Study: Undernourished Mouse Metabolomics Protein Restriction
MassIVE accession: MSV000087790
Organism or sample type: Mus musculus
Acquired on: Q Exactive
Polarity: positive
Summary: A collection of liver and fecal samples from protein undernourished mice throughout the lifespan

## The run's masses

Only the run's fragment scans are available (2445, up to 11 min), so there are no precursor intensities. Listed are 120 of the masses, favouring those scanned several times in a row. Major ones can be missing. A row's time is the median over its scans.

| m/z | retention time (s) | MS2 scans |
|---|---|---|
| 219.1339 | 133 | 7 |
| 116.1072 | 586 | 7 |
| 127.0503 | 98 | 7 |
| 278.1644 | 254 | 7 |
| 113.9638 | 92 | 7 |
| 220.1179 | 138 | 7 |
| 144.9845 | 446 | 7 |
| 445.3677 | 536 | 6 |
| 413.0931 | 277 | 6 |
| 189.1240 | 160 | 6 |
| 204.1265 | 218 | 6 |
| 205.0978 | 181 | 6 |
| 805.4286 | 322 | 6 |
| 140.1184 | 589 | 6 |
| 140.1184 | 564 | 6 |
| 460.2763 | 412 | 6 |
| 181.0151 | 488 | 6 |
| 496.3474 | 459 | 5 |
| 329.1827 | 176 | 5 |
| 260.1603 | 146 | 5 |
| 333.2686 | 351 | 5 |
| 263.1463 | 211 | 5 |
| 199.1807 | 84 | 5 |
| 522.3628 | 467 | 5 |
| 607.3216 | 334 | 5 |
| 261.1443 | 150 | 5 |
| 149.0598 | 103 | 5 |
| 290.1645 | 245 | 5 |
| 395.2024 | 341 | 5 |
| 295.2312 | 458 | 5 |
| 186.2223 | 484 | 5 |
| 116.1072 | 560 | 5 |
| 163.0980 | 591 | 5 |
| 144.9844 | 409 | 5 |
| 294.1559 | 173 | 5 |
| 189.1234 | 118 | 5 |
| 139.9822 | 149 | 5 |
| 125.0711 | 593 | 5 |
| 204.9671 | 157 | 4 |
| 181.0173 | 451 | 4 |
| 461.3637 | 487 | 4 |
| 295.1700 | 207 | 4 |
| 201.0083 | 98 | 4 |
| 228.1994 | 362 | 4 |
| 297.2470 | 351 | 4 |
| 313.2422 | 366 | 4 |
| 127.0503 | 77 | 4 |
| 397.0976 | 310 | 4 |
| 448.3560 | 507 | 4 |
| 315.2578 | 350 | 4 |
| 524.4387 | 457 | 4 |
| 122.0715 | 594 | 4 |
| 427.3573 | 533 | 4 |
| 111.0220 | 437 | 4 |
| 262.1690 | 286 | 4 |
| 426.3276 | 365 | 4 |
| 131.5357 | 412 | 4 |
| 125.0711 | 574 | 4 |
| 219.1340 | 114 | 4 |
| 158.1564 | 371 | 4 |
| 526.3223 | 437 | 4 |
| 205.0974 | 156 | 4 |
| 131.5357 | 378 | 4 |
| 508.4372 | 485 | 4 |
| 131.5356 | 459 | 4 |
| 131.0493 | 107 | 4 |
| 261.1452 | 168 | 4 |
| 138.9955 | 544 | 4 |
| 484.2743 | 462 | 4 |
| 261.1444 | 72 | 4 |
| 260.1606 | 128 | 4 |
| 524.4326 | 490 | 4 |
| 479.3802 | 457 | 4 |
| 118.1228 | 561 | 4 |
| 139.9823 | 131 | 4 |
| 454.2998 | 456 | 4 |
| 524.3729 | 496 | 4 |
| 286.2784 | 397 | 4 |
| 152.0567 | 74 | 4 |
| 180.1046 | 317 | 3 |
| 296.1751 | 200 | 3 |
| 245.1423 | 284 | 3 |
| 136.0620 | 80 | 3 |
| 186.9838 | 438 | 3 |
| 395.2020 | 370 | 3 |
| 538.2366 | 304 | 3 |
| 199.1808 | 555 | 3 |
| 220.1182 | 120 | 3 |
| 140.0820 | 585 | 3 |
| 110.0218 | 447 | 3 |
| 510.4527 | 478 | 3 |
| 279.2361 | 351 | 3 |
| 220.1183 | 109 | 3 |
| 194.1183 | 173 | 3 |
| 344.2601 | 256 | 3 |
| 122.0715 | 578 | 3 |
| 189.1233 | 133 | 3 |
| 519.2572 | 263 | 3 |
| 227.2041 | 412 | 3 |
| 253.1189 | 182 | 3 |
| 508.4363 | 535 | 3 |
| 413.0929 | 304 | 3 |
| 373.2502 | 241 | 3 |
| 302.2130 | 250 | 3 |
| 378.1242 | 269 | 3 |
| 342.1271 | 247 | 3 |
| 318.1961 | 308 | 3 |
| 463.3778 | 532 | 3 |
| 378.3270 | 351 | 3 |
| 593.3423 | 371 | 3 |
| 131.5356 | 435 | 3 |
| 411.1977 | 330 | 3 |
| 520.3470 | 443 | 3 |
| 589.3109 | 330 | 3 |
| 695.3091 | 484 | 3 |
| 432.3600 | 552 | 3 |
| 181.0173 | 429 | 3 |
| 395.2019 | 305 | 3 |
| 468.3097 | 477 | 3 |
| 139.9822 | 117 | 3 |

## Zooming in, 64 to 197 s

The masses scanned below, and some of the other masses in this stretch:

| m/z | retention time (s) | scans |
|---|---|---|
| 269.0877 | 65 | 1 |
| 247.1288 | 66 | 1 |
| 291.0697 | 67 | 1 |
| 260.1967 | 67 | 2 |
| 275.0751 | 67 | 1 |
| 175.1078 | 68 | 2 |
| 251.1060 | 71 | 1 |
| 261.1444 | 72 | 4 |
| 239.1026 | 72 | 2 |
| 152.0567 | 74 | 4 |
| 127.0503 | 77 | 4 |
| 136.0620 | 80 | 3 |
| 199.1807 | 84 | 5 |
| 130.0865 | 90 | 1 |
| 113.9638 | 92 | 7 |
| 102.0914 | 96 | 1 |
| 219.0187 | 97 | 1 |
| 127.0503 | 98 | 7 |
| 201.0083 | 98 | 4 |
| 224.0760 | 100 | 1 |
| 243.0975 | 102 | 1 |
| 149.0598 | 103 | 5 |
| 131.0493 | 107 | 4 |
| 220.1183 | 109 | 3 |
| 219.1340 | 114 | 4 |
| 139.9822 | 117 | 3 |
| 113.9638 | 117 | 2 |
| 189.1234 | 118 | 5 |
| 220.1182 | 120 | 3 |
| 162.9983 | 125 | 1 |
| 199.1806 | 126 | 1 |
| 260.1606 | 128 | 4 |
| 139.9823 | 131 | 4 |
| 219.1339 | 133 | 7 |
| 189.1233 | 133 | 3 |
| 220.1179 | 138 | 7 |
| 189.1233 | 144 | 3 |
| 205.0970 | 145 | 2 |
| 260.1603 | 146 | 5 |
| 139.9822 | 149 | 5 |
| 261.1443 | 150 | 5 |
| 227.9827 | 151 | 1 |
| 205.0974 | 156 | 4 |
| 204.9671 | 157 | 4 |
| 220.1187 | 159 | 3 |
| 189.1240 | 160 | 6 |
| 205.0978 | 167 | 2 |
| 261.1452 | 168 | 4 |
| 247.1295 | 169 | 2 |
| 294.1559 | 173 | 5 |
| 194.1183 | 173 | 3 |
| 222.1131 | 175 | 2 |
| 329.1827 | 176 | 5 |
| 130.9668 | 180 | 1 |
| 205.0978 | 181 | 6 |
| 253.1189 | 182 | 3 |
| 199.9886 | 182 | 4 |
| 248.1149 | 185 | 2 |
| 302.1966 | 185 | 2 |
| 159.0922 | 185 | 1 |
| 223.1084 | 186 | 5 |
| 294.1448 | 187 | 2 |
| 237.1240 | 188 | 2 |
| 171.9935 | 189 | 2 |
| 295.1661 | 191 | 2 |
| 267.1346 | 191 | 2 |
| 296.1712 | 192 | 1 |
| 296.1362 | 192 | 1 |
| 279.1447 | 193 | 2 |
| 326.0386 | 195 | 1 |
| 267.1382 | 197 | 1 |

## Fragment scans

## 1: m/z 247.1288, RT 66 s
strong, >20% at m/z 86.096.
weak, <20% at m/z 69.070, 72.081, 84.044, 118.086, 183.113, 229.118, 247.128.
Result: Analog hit: gamma-Glutamyl-2-aminobutyric acid | CCC(NC(=O)CCC(N)C(=O)O)C(=O)O | [M+H]+ | delta +14.0157 | +CH2. Likely C10H18N2O5, observed as [M+H]+. The formula is firmer than the structure.
Assigned peaks: 69.070: C5H9+; 72.081: C4H10N+; 84.044: C4H6NO+; 86.096: C5H12N+; 118.086: C5H12NO2+; 247.128: precursor

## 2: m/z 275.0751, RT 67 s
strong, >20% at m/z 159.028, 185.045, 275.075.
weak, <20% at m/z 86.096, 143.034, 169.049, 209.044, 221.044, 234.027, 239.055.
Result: Tentatively Deoxyinosine, O=c1[nH]cnc2c1ncn2C1CC(O)C(CO)O1 or a related isomer (C10H12N4O4, [M+Na]+). Estimated probability 0.50.
Assigned peaks: 159.028: C5H4N4NaO+; 275.075: precursor
Candidates for C10H12N4O4 [M+Na]+, with the chance of each: Deoxyinosine, O=c1[nH]cnc2c1ncn2C1CC(O)C(CO)O1: 42%; none of these: 58%

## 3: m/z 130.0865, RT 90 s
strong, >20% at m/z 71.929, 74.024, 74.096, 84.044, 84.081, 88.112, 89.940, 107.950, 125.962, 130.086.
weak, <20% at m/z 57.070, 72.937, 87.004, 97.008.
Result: The ion is C6H12NO2+.

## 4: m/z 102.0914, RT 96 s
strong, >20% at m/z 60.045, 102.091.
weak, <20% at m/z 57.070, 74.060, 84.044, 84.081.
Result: The ion is C5H12NO+. Estimated probability 1.00.
Assigned peaks: 57.070: C4H9+ (CH3NO lost); 60.045: C2H6NO+ (C3H6 lost); 74.060: C3H8NO+ (C2H4 lost); 102.091: precursor

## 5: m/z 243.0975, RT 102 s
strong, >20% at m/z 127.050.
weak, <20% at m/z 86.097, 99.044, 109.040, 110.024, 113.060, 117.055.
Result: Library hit: Thymidine; C10H14N2O5; [M+H]+; Cc1cn(C2CC(O)C(CO)O2)c(=O)[nH]c1=O. Class: Pyrimidine nucleosides.
Assigned peaks: 99.044: C5H7O2+; 109.040: C5H5N2O+; 110.024: C5H4NO2+; 117.055: C5H9O3+; 127.050: C5H7N2O2+

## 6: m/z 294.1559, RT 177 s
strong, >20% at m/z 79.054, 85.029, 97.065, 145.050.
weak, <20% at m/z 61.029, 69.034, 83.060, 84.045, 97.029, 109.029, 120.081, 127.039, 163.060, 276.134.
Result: Ion C12H24NO7+, likely [M+NH4]+ of C12H20O7; structure open. Estimated probability 0.98. Likely class: Organooxygen compounds.
Assigned peaks: 61.029: C2H5O2+; 69.034: C4H5O+; 79.054: C6H7+; 85.029: C4H5O2+; 97.029: C5H5O2+; 97.065: C6H9O+; 109.029: C6H5O2+; 127.039: C6H7O3+; 145.050: C6H9O4+; 163.060: C6H11O5+
Candidates for C12H20O7 [M+NH4]+, with the chance of each: O=C1CCC(OC2OC(CO)C(O)C(O)C2O)CC1: 7%; OCC1OC(OC2CC=CCC2O)C(O)C(O)C1O (in silico): 6%; none of these: 87%

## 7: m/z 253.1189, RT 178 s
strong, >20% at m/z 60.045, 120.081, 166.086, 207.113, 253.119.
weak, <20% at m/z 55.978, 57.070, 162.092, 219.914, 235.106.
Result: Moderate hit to Ser-phe, NC(CO)C(=O)NC(Cc1ccccc1)C(=O)O; C12H16N2O4 as [M+H]+. The formula is firmer than the structure. Class: Organic acids and derivatives / Carboxylic acids and derivatives.
Assigned peaks: 57.070: C4H9+; 60.045: C2H6NO+; 120.081: C8H10N+; 162.092: C10H12NO+ (C2H5NO3 lost); 166.086: C9H12NO2+ (C3H5NO2 lost); 207.113: C11H15N2O2+ (CH2O2 lost); 235.106: C12H15N2O3+ (H2O lost); 253.119: precursor

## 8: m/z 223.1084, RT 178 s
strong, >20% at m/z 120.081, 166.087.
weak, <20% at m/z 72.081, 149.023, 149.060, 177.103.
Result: Glycyl-phenylalanine, NCC(=O)NC(Cc1ccccc1)C(=O)O or a close isomer (C11H14N2O3, [M+H]+). Estimated probability 0.92. Likely class: Carboxylic acids and derivatives.
Assigned peaks: 72.081: C4H10N+; 120.081: C8H10N+; 149.023: C8H5O3+ (C3H10N2 lost); 166.087: C9H12NO2+ (C2H3NO lost); 177.103: C10H13N2O+ (CH2O2 lost)

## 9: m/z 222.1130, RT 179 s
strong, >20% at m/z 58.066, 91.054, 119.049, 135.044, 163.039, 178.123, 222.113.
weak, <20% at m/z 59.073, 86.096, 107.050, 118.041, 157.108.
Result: The ion is C12H16NO3+. Estimated probability 1.00.
Assigned peaks: 58.066: C3H8N+; 86.096: C5H12N+; 91.054: C7H7+; 107.050: C7H7O+; 119.049: C8H7O+; 135.044: C8H7O2+ (C4H9NO lost); 163.039: C9H7O3+ (C3H9N lost); 178.123: C11H16NO+ (CO2 lost); 222.113: precursor

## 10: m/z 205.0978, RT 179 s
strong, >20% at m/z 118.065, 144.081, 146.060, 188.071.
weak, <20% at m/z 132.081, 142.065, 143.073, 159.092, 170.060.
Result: Neutral formula C11H12N2O2 ([M+H]+); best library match Tryptophan, SMILES NC(Cc1c[nH]c2ccccc12)C(=O)O. Compound class: Organoheterocyclic compounds > Indoles and derivatives.
Assigned peaks: 118.065: C8H8N+ (C3H5NO2 lost); 132.081: C9H10N+ (C2H3NO2 lost); 142.065: C10H8N+ (CH5NO2 lost); 144.081: C10H10N+ (CH3NO2 lost); 146.060: C9H8NO+ (C2H5NO lost); 159.092: C10H11N2+ tryptophan immonium; 170.060: C11H8NO+ (H2O + NH3 lost); 188.071: C11H10NO2+ (NH3 lost)

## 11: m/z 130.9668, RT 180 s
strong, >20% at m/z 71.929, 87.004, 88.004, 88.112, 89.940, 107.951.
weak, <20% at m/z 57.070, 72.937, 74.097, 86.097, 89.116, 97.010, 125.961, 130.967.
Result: Probably not a sample metabolite as such: iron adduct ion, FeC2H5NO2+. A better scan would help confirm this. Estimated probability 0.95.

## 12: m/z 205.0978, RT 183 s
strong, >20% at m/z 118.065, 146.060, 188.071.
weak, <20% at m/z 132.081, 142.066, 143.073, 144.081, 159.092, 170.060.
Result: C11H12N2O2, seen as [M+H]+. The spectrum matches Tryptophan, NC(Cc1c[nH]c2ccccc12)C(=O)O (MSI level 2). Compound class: Organoheterocyclic compounds / Indoles and derivatives.
Assigned peaks: 118.065: C8H8N+ (C3H5NO2 lost); 132.081: C9H10N+ (C2H3NO2 lost); 142.066: C10H8N+ (CH5NO2 lost); 144.081: C10H10N+ (CH3NO2 lost); 146.060: C9H8NO+ (C2H5NO lost); 159.092: C10H11N2+ tryptophan immonium; 170.060: C11H8NO+ (H2O + NH3 lost); 188.071: C11H10NO2+ (NH3 lost)

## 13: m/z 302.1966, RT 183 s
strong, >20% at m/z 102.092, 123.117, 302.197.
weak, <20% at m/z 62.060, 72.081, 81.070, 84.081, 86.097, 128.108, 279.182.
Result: Tentatively CC1(C)CC(OC(=O)CCC(=O)O)CC(C)(C)N1CCO (C15H27NO5, [M+H]+). Estimated probability 0.63.
Assigned peaks: 62.060: C2H8NO+; 81.070: C6H9+; 84.081: C5H10N+; 86.097: C5H12N+; 102.092: C5H12NO+; 123.117: C9H15+; 128.108: C7H14NO+; 302.197: precursor
Candidates for C15H27NO5 [M+H]+, with the chance of each: CC1(C)CC(OC(=O)CCC(=O)O)CC(C)(C)N1CCO: 63%; CC1(C)CC(O)CC(C)(C)N1CCOC(=O)CCC(=O)O: 5%; CCON1C(C)(C)CC(OC(=O)CCC(=O)O)CC1(C)C: 4%; CC(O)N1C(C)(C)CC(OC(=O)CCC(=O)O)CC1(C)C: 3%; none of these: 25%

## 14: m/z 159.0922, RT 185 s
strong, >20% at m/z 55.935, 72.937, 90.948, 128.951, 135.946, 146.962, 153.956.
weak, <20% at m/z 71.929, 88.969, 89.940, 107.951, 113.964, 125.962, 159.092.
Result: Reads as inorganic or metal-containing ion. Estimated probability 0.80.

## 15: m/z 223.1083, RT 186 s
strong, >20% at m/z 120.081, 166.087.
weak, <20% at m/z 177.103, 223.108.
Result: [M+H]+ of Glycyl-L-phenylalanine (C11H14N2O3); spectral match. NCC(=O)NC(Cc1ccccc1)C(=O)O. (Organic acids and derivatives / Carboxylic acids and derivatives).
Assigned peaks: 120.081: C8H10N+ phenylalanine immonium; 166.087: C9H12NO2+ (C2H3NO lost); 177.103: C10H13N2O+ (CH2O2 lost); 223.108: precursor

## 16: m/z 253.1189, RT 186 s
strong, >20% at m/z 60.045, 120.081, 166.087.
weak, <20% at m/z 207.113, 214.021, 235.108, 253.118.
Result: C12H16N2O4, [M+H]+: Ser-phe or an isomer (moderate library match). NC(CO)C(=O)NC(Cc1ccccc1)C(=O)O. Class: Organic acids and derivatives > Carboxylic acids and derivatives.
Assigned peaks: 60.045: C2H6NO+; 120.081: C8H10N+; 166.087: C9H12NO2+ (C3H5NO2 lost); 207.113: C11H15N2O2+ (CH2O2 lost); 235.108: C12H15N2O3+ (H2O lost); 253.118: precursor

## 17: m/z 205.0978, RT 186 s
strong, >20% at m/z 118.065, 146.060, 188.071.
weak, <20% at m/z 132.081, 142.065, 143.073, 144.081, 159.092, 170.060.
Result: [M+H]+ of Tryptophan (C11H12N2O2); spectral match. NC(Cc1c[nH]c2ccccc12)C(=O)O The isomer O=C(O)CNCc1c[nH]c2ccccc12 fits about as well. (Indoles and derivatives).
Assigned peaks: 118.065: C8H8N+ (C3H5NO2 lost); 132.081: C9H10N+ (C2H3NO2 lost); 142.065: C10H8N+ (CH5NO2 lost); 144.081: C10H10N+ (CH3NO2 lost); 146.060: C9H8NO+ (C2H5NO lost); 159.092: C10H11N2+ (CH2O2 lost); 170.060: C11H8NO+ (H2O + NH3 lost); 188.071: C11H10NO2+ (NH3 lost)

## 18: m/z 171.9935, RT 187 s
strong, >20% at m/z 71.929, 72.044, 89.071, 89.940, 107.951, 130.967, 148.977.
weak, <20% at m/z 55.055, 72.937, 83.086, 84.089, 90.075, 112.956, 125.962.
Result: Reads as inorganic or metal-containing ion. Estimated probability 0.80.

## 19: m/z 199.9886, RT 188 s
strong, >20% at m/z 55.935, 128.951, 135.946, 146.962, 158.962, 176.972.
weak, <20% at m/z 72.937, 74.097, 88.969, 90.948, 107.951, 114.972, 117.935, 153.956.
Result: Reads as inorganic or metal-containing ion. Estimated probability 0.80.

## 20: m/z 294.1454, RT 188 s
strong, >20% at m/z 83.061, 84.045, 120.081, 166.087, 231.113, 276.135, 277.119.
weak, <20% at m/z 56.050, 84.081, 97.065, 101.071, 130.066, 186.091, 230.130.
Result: Tentatively Gln-Phe, NC(=O)CCC(N)C(=O)NC(Cc1ccccc1)C(=O)O or a related isomer (C14H19N3O4, [M+H]+). Estimated probability 0.70. Likely class: Carboxylic acids and derivatives.
Assigned peaks: 56.050: C3H6N+; 83.061: C4H7N2+; 84.045: C4H6NO+; 84.081: C5H10N+; 97.065: C6H9O+; 101.071: C4H9N2O+; 120.081: C8H10N+; 130.066: C9H8N+; 166.087: C9H12NO2+; 186.091: C12H12NO+; 230.130: C13H16N3O+ (CH2O2 + H2O lost); 231.113: C13H15N2O2+ (CH5NO2 lost); 276.135: C14H18N3O3+ (H2O lost); 277.119: C14H17N2O4+ (NH3 lost)

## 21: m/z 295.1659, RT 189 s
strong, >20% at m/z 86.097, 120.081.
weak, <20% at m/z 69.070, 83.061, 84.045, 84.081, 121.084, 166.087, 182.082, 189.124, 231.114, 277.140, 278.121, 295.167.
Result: Tentatively H-Leu-Tyr-OH, CC(C)CC(N)C(=O)NC(Cc1ccc(O)cc1)C(=O)O or a related isomer (C15H22N2O4, [M+H]+). Estimated probability 0.54. Likely class: Carboxylic acids and derivatives.
Assigned peaks: 69.070: C5H9+; 83.061: C4H7N2+; 84.045: C4H6NO+; 84.081: C5H10N+; 86.097: C5H12N+; 120.081: C8H10N+; 166.087: C9H12NO2+; 182.082: C9H12NO3+; 189.124: C8H17N2O3+; 231.114: C13H15N2O2+; 295.167: precursor

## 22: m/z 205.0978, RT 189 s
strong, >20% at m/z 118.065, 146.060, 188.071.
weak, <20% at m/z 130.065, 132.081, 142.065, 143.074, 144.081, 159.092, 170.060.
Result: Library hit: Tryptophan; C11H12N2O2; [M+H]+; NC(Cc1c[nH]c2ccccc12)C(=O)O. Class: Organoheterocyclic compounds > Indoles and derivatives.
Assigned peaks: 118.065: C8H8N+ (C3H5NO2 lost); 130.065: C9H8N+ indolylmethyl (quinolinium); 132.081: C9H10N+ (C2H3NO2 lost); 142.065: C10H8N+ (CH5NO2 lost); 144.081: C10H10N+ (CH3NO2 lost); 146.060: C9H8NO+ (C2H5NO lost); 159.092: C10H11N2+ tryptophan immonium; 170.060: C11H8NO+ (H2O + NH3 lost); 188.071: C11H10NO2+ (NH3 lost)

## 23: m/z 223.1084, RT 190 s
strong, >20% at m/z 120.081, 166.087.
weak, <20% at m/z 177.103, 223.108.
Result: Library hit: Glycyl-L-phenylalanine; C11H14N2O3; [M+H]+; NCC(=O)NC(Cc1ccccc1)C(=O)O. Class: Organic acids and derivatives > Carboxylic acids and derivatives.
Assigned peaks: 120.081: C8H10N+ phenylalanine immonium; 166.087: C9H12NO2+ (C2H3NO lost); 177.103: C10H13N2O+ (CH2O2 lost); 223.108: precursor

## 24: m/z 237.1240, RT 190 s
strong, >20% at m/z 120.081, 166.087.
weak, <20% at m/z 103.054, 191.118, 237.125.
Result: Ion C12H17N2O3+, likely [M+H]+ of C12H16N2O3; structure open. Estimated probability 1.00. Likely class: Carboxylic acids and derivatives.
Assigned peaks: 120.081: C8H10N+; 166.087: C9H12NO2+ (C3H5NO lost); 191.118: C11H15N2O+ (CH2O2 lost); 237.125: precursor
Candidates for C12H16N2O3 [M+H]+, with the chance of each: Ala-phe, CC(N)C(=O)NC(Cc1ccccc1)C(=O)O: 31%; none of these: 69%

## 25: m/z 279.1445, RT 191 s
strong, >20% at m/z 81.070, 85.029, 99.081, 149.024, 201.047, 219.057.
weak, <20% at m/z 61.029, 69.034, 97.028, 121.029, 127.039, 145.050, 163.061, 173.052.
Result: Ion C12H23O7+, likely [M+H]+ of C12H22O7; structure open. Estimated probability 0.99. Likely class: Organooxygen compounds.
Assigned peaks: 61.029: C2H5O2+; 69.034: C4H5O+; 81.070: C6H9+; 85.029: C4H5O2+; 97.028: C5H5O2+; 99.081: C6H11O+; 121.029: C7H5O2+; 127.039: C6H7O3+; 145.050: C6H9O4+; 149.024: C8H5O3+; 163.061: C6H11O5+
Candidates for C12H22O7 [M+H]+, with the chance of each: OCC1OC(OC2CCC(O)CC2)C(O)C(O)C1O: 14%; OCC1OC(OC2CCCCC2O)C(O)C(O)C1O (in silico): 9%; none of these: 77%

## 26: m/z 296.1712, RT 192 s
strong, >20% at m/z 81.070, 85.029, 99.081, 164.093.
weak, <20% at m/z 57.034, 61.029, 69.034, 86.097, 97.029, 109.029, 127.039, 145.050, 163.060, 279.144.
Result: Elutes with scan 25, and together they fit one molecule, C12H22O7, as [M+H]+ there and [M+NH4]+ here. So this ion is probably C12H26NO7+.
Assigned peaks: 57.034: C3H5O+; 61.029: C2H5O2+; 69.034: C4H5O+; 81.070: C6H9+; 85.029: C4H5O2+; 97.029: C5H5O2+; 99.081: C6H11O+; 127.039: C6H7O3+; 145.050: C6H9O4+; 163.060: C6H11O5+; 279.144: C12H23O7+ (NH3 lost)
Candidates for C12H22O7 [M+NH4]+, with the chance of each: OCC1OC(OC2CCCCC2O)C(O)C(O)C1O (in silico): 14%; OCC1OC(OC2CCC(O)CC2)C(O)C(O)C1O: 10%; none of these: 76%

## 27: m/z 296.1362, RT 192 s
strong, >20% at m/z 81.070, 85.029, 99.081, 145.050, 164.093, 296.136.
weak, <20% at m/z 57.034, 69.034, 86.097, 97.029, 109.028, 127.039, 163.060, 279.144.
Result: Precursor loses C5H8O4 to 164.093. By mass alone: 86.097 C5H12N+, 85.029 C4H5O2+, 81.070 C6H9+. No formula scored well. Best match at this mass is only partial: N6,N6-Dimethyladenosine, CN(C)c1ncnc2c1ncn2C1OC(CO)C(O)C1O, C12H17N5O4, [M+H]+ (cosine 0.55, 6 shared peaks).

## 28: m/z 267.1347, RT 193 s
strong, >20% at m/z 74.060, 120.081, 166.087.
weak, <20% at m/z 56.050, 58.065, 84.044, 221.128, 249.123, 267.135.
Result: [M+H]+ of H-Thr-Phe-OH (C13H18N2O4); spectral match. CC(O)C(N)C(=O)NC(Cc1ccccc1)C(=O)O Isomers are not excluded. Class: Organic acids and derivatives > Carboxylic acids and derivatives.
Assigned peaks: 56.050: C3H6N+; 58.065: C3H8N+; 74.060: C3H8NO+; 84.044: C4H6NO+; 120.081: C8H10N+ phenylalanine immonium; 166.087: C9H12NO2+; 221.128: C12H17N2O2+ (CH2O2 lost); 249.123: C13H17N2O3+ (H2O lost); 267.135: precursor

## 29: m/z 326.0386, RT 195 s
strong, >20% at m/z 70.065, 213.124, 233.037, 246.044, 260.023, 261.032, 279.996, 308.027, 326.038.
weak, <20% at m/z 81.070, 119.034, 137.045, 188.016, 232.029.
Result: Tentatively Urothion, CSc1c(C(O)CO)sc2nc3nc(N)[nH]c(=O)c3nc12 (C11H11N5O3S2, [M+H]+). Estimated probability 0.68.
Assigned peaks: 70.065: C4H8N+; 81.070: C6H9+; 119.034: C5H3N4+; 137.045: C5H5N4O+; 232.029: C9H6N5OS+ (C2H6O2S lost); 246.044: C10H8N5OS+ (CH4O2S lost); 260.023: C10H6N5O2S+; 279.996: C9H6N5O2S2+ (C2H6O lost); 308.027: C11H10N5O2S2+ (H2O lost); 326.038: precursor
Candidates for C11H11N5O3S2 [M+H]+, with the chance of each: Urothion, CSc1c(C(O)CO)sc2nc3nc(N)[nH]c(=O)c3nc12: 68%; none of these: 32%

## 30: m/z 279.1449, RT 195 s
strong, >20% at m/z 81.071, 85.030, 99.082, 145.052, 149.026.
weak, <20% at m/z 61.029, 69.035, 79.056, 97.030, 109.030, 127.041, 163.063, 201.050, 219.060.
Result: Tentative composition C12H23O7+. This ion alone may not settle the call.

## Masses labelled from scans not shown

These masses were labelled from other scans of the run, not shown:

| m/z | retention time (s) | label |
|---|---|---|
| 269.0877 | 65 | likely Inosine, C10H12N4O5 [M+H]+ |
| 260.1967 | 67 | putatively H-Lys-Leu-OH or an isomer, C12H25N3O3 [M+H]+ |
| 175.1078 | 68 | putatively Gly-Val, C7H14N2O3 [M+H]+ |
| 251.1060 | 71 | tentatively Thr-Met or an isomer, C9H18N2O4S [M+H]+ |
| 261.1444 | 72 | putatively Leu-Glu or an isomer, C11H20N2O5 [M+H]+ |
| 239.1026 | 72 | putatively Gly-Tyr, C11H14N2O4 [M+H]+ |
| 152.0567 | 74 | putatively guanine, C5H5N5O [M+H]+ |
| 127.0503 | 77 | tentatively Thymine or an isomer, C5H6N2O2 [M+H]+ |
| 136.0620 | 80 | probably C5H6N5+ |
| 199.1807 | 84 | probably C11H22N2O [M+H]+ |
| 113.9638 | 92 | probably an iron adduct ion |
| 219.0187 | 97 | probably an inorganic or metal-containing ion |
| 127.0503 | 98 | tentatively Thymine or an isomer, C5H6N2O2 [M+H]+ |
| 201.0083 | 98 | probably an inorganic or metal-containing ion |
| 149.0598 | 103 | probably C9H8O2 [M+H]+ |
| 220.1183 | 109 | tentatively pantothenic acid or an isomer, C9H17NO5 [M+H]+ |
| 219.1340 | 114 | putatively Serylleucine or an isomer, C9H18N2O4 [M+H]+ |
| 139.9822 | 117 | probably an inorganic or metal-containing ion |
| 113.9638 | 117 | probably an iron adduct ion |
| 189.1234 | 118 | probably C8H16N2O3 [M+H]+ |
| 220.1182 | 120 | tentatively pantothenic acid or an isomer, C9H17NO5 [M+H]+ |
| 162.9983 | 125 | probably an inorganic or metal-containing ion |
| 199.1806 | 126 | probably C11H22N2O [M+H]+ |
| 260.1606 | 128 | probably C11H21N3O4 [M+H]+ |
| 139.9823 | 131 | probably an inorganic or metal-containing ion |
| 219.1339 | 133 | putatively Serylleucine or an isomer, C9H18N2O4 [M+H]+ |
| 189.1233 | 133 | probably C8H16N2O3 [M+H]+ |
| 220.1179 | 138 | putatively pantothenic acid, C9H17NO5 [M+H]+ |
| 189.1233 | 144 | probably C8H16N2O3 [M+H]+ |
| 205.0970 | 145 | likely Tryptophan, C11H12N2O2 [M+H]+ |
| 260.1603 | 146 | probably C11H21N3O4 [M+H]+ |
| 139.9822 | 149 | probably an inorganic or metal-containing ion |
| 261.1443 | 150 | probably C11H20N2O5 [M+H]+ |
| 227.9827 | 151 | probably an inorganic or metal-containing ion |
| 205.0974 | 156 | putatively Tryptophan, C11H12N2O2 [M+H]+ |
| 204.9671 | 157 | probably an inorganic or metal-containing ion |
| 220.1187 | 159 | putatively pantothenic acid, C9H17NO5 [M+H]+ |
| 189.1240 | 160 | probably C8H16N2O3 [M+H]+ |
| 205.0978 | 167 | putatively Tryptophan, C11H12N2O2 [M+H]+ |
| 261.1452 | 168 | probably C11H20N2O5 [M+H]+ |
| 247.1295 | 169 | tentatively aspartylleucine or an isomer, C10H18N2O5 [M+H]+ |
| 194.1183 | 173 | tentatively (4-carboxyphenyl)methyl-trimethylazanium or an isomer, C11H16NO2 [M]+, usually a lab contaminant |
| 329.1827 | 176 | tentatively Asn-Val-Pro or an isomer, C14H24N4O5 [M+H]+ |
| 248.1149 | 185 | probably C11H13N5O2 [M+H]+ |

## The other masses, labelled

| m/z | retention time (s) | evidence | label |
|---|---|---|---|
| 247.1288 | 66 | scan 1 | probably C10H18N2O5 [M+H]+ |
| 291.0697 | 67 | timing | probably [M+Na]+ of the molecule that gives 269.0877 (likely Inosine) |
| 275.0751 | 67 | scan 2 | tentatively Deoxyinosine or an isomer, C10H12N4O4 [M+Na]+ |
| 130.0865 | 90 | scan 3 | probably C6H12NO2+ |
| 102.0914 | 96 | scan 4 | C5H12NO+ |
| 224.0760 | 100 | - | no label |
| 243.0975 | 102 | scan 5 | putatively Thymidine, C10H14N2O5 [M+H]+ |
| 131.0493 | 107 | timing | probably [M+H-H2O]+ of the molecule that gives 149.0598 (C9H8O2) |
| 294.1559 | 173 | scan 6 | probably C12H20O7 [M+NH4]+ |
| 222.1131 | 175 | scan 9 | C12H16NO3+ |
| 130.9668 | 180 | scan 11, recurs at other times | probably an iron adduct ion (perhaps background, or a peak's tail) |
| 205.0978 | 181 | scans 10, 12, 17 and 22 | putatively Tryptophan, C11H12N2O2 [M+H]+ |
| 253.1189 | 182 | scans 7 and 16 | tentatively Ser-phe or an isomer, C12H16N2O4 [M+H]+ |
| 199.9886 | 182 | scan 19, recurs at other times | probably an inorganic or metal-containing ion (perhaps background, or a peak's tail) |
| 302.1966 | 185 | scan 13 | tentatively CC1(C)CC(OC(=O)CCC(=O)O)CC(C)(C)N1CCO, C15H27NO5 [M+H]+, usually a lab contaminant |
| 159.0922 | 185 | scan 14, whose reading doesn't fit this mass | no label |
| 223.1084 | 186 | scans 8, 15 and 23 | Glycyl-phenylalanine or an isomer, C11H14N2O3 [M+H]+ |
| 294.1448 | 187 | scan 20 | tentatively Gln-Phe or an isomer, C14H19N3O4 [M+H]+ |
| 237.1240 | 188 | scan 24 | probably C12H16N2O3 [M+H]+ |
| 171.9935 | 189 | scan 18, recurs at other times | probably an inorganic or metal-containing ion (perhaps background, or a peak's tail) |
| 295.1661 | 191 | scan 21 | tentatively H-Leu-Tyr-OH or an isomer, C15H22N2O4 [M+H]+ |
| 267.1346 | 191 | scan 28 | putatively H-Thr-Phe-OH, C13H18N2O4 [M+H]+ |
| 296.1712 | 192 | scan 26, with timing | probably [M+NH4]+ of the molecule that gives 279.1447 (C12H22O7) |
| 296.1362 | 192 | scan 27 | no label |
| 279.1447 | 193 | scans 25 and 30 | probably C12H22O7 [M+H]+ |
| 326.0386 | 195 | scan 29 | tentatively Urothion, C11H11N5O3S2 [M+H]+ |
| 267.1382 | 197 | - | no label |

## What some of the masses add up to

- At 65 s, 2 masses probably come from one molecule, likely Inosine (C10H12N4O5): 269.0877 [M+H]+ and 291.0697 [M+Na]+.
- At 103 s, 2 masses probably come from one molecule, C9H8O2: 149.0598 [M+H]+ and 131.0493 [M+H-H2O]+.
- At 193 s, 2 masses probably come from one molecule, C12H22O7: 279.1447 [M+H]+ and 296.1712 [M+NH4]+.